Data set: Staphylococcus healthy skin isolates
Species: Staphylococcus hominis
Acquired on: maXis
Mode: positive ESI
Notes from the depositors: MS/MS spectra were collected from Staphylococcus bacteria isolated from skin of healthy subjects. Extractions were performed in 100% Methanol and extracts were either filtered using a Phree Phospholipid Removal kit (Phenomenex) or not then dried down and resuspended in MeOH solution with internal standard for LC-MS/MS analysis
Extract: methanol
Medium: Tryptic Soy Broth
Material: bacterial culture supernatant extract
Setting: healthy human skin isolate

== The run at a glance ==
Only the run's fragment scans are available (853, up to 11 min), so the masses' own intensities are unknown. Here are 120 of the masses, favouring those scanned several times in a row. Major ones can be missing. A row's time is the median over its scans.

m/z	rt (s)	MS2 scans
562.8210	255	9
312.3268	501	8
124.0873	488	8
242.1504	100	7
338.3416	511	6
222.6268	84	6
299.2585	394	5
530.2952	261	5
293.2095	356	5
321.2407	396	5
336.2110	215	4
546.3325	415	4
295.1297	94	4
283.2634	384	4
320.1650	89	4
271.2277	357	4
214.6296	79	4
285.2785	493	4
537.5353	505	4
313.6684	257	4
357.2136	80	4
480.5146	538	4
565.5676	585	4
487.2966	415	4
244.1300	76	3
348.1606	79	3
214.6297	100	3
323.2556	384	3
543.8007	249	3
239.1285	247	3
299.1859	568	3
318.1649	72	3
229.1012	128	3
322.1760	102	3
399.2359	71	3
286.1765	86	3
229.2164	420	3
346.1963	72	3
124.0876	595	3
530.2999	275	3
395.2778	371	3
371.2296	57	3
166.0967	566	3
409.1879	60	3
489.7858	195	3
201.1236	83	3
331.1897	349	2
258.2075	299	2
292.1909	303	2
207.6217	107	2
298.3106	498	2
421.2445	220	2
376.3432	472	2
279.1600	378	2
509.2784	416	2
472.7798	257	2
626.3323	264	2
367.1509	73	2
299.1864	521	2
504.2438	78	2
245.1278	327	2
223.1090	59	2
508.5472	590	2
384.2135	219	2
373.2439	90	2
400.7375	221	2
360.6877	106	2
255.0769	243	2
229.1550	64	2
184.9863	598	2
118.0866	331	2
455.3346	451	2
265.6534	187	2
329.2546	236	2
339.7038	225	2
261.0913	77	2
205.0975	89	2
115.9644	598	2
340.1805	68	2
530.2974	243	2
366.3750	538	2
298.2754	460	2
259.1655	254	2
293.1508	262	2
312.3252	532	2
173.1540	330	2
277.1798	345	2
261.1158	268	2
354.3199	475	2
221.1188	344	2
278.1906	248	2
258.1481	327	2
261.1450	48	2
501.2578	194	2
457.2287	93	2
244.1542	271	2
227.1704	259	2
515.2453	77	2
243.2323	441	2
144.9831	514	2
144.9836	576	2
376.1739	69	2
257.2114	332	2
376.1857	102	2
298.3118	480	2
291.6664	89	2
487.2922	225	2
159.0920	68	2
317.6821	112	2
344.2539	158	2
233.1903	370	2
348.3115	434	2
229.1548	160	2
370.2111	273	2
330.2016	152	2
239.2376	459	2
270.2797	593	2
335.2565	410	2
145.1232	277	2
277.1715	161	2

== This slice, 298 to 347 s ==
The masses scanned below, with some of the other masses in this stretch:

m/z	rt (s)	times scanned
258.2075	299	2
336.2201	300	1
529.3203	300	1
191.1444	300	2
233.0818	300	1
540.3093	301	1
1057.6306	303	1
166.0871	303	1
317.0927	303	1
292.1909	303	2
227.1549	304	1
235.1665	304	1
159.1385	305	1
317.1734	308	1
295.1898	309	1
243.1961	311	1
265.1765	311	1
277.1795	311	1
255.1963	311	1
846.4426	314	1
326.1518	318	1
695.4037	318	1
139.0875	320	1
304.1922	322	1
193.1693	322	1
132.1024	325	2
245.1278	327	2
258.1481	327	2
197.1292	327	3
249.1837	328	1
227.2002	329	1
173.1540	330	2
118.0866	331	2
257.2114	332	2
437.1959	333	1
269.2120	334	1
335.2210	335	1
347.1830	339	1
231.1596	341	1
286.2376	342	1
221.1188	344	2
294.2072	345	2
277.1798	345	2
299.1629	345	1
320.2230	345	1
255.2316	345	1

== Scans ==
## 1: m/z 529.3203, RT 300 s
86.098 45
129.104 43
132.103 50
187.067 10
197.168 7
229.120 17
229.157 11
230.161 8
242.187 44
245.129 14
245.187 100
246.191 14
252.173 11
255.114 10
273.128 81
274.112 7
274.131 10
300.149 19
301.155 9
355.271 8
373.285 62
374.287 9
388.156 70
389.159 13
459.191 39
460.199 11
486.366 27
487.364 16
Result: Fragments with one fitting formula: 132.103 C6H14NO2+, 86.098 C5H12N+. No confident formula. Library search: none.

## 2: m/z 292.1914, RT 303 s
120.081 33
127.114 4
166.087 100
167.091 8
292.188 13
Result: [M+H]+ of C17H25NO3. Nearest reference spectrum Phe-C8:0, c1(CC(NC(=O)CCCCCCC)C(=O)O)ccccc1; the fit is partial, so an isomer is as likely.
Assigned peaks: 120.081 = C8H10N+; 166.087 = C9H12NO2+; 292.188 = C17H26NO3+ precursor

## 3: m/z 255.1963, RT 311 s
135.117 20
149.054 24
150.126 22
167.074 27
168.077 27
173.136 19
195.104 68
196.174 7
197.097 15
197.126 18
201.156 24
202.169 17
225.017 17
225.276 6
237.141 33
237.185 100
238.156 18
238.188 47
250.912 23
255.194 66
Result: Ion formula probably C15H27O3+. A better scan would help confirm this. Much of the strong signal is not assigned to this ion.

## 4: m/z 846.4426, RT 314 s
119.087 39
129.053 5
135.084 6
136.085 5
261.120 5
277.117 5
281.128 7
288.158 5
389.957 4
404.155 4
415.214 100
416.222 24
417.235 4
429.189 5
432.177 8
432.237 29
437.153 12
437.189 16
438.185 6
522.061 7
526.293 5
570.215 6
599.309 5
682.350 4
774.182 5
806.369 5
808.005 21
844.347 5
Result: Ion formula probably C48H64NO12+. This ion alone may not settle the call.
Assigned peaks: 119.087 = C9H11+; 129.053 = C6H9O3+; 288.158 = C17H22NO3+; 404.155 = C17H26NO10+; 416.222 = C27H30NO3+; 417.235 = C17H37O11+; 432.237 = C24H34NO6+; 437.153 = C32H21O2+; 437.189 = C33H25O+; 438.185 = C32H24NO+; 522.061 = C25H16NO12+; 526.293 = C34H40NO4+; 570.215 = C33H32NO8+; 599.309 = C30H47O12+

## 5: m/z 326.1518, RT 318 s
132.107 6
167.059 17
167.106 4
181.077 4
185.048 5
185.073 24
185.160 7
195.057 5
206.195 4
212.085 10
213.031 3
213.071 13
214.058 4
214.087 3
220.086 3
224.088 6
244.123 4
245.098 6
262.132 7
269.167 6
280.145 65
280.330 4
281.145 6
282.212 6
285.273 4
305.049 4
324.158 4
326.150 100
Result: Ion C18H20N3O3+, likely [M+H]+ of C18H19N3O3; structure open. A better scan would help confirm this.
Assigned peaks: 167.059 = C11H7N2+; 167.106 = C10H15O2+; 181.077 = C12H9N2+; 185.073 = C11H9N2O+; 195.057 = C12H7N2O+; 213.071 = C17H9+; 214.087 = C13H12NO2+; 220.086 = C14H10N3+; 262.132 = C17H16N3+ (loss of CH2O2 + H2O); 280.145 = C17H18N3O+ (loss of CH2O2); 326.150 = C18H20N3O3+ precursor

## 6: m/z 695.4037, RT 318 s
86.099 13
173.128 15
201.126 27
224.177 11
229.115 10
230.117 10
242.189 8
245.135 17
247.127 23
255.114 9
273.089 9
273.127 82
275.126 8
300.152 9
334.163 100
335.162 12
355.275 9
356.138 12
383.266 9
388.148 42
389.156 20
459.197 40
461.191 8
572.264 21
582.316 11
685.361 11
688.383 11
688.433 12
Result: No confident formula. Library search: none.

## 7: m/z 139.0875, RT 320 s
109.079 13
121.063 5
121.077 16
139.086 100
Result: Ion formula C7H11N2O+; adduct and structure open. A better scan would help confirm this.

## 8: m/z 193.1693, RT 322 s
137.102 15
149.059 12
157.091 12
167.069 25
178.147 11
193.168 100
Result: Ion formula probably C12H21N2+. A better scan would help confirm this.

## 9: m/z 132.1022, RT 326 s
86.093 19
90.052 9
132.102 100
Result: Ion formula C6H14NO2+; adduct and structure open. A better scan would help confirm this.

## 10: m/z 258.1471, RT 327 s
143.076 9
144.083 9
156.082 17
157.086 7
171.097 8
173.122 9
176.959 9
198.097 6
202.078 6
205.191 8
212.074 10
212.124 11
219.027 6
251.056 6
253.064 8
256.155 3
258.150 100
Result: Ion formula probably C16H20NO2+. A better scan would help confirm this.

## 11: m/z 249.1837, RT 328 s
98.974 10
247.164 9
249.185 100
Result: Ion formula probably C14H26NaO2+. This ion alone may not settle the call.

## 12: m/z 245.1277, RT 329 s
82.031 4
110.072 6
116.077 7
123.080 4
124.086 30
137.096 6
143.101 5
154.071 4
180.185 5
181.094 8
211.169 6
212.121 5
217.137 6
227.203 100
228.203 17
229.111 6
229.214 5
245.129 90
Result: Ion formula probably C14H17N2O2+. A better scan would help confirm this. Much of the strong signal is not assigned to this ion.

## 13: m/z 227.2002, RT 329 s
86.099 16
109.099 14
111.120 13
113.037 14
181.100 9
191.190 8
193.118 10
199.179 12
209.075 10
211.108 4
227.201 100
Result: Ion formula probably C14H27O2+. A better scan would help confirm this.

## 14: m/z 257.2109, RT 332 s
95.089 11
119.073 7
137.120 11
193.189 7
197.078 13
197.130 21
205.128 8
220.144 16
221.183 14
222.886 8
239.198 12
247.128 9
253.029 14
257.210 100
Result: Ion formula probably C15H29O3+. A better scan would help confirm this.

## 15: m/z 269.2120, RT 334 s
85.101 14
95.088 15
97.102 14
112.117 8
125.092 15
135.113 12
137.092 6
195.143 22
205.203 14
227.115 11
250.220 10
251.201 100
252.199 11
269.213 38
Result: Ion formula probably C16H29O3+. A better scan would help confirm this.
Assigned peaks: 85.101 = C6H13+; 97.102 = C7H13+; 251.201 = C16H27O2+ (loss of H2O); 269.213 = C16H29O3+ precursor

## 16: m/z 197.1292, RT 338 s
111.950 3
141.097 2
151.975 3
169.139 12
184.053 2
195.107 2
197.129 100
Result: Ion formula C10H17N2O2+; adduct and structure open. A better scan would help confirm this.

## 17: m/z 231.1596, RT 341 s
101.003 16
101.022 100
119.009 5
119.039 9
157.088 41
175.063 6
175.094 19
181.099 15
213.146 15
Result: Likely Dibutyl succinate, CCCCOC(=O)CCC(=O)OCCCC (C12H22O4, [M+H]+). Class: Fatty Acyls. A better scan would help confirm this.
Assigned peaks: 101.022 = C4H5O3+; 175.094 = C8H15O4+ (piece *OC(=O)CCC(=O)OCCCC); 213.146 = C12H21O3+ (loss of H2O)
Possible structures for C12H22O4 [M+H]+ (probability): Dibutyl succinate, CCCCOC(=O)CCC(=O)OCCCC: 0.77; other: 0.23

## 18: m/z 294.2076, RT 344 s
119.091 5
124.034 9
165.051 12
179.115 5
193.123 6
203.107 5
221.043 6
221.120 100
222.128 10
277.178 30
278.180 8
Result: Ion formula C17H28NO3+; adduct and structure open. A better scan would help confirm this. Much of the strong signal is not assigned to this ion.

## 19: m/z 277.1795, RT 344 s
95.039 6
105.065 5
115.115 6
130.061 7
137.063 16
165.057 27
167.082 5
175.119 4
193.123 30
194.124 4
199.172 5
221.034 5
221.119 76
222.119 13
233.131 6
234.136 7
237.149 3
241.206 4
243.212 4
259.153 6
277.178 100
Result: Ion formula probably C17H25O3+. A better scan would help confirm this.
Assigned peaks: 193.123 = C12H17O2+ (loss of C5H8O); 221.119 = C13H17O3+ (loss of C4H8); 237.149 = C14H21O3+ (loss of C3H4); 277.178 = C17H25O3+ precursor

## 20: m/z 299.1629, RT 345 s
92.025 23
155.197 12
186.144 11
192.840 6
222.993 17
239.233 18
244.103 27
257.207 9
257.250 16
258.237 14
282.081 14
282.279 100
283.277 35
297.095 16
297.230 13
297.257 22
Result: Ion formula probably C17H24NaO3+. This ion alone may not settle the call.

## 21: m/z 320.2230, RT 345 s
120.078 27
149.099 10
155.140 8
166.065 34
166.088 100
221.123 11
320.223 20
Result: Ion C19H30NO3+, likely [M+H]+ of C19H29NO3; structure open. A better scan would help confirm this.
Assigned peaks: 166.065 = C12H8N+; 166.088 = C9H12NO2+; 320.223 = C19H30NO3+ precursor
Possible structures for C19H29NO3 [M+H]+ (probability): Phe-C10:0, CCCCCCCCCC(=O)NC(Cc1ccccc1)C(=O)O: 0.14; 2-(3,7-dimethyloctanoylamino)-3-phenylpropanoic acid, CC(C)CCCC(C)CC(=O)NC(Cc1ccccc1)C(=O)O: 0.07; other: 0.79

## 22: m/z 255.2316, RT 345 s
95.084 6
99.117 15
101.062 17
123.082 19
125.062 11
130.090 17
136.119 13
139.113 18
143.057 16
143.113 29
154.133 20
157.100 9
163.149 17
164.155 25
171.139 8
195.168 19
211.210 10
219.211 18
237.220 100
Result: Ion C16H31O2+, likely [M+H]+ of C16H30O2; structure open.
Assigned peaks: 95.084 = C7H11+; 99.117 = C7H15+; 123.082 = C8H11O+; 139.113 = C9H15O+; 171.139 = C10H19O2+ (loss of C6H12); 219.211 = C16H27+ (loss of 2 H2O); 237.220 = C16H29O+ (loss of H2O)

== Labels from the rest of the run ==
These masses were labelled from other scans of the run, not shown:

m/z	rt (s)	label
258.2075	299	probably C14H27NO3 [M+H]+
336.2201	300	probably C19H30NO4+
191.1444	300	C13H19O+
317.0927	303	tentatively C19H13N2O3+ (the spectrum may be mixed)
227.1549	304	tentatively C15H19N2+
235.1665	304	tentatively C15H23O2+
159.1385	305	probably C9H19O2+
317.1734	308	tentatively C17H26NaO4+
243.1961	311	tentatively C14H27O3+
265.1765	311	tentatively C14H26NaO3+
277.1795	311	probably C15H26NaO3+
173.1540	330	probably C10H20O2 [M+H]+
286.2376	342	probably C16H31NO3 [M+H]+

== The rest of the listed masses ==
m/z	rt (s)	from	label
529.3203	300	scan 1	no label
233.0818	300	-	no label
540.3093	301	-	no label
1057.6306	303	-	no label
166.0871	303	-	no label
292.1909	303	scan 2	tentatively Phe-C8:0 or an isomer, C17H25NO3 [M+H]+
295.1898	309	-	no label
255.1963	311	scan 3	tentatively C15H27O3+ (the spectrum may be mixed)
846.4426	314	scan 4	tentatively C48H64NO12+
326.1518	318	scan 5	probably C18H19N3O3 [M+H]+
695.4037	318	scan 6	no label
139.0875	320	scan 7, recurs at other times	probably C7H11N2O+ (perhaps background, or a peak's tail)
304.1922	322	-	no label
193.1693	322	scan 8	tentatively C12H21N2+
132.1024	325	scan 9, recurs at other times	probably C6H14NO2+ (perhaps background, or a peak's tail)
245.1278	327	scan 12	tentatively C14H17N2O2+ (the spectrum may be mixed)
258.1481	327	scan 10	tentatively C16H20NO2+
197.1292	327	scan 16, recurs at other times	probably C10H17N2O2+ (perhaps background, or a peak's tail)
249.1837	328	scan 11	tentatively C14H26NaO2+
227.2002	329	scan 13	tentatively C14H27O2+
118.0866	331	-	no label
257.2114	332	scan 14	tentatively C15H29O3+
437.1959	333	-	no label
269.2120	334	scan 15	tentatively C16H29O3+
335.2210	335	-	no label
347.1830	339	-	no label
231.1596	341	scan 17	likely Dibutyl succinate, C12H22O4 [M+H]+, usually a lab contaminant
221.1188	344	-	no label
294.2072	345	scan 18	probably C17H28NO3+ (the spectrum may be mixed)
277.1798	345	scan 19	tentatively C17H25O3+
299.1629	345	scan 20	tentatively C17H24NaO3+
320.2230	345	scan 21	probably C19H29NO3 [M+H]+
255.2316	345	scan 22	probably C16H30O2 [M+H]+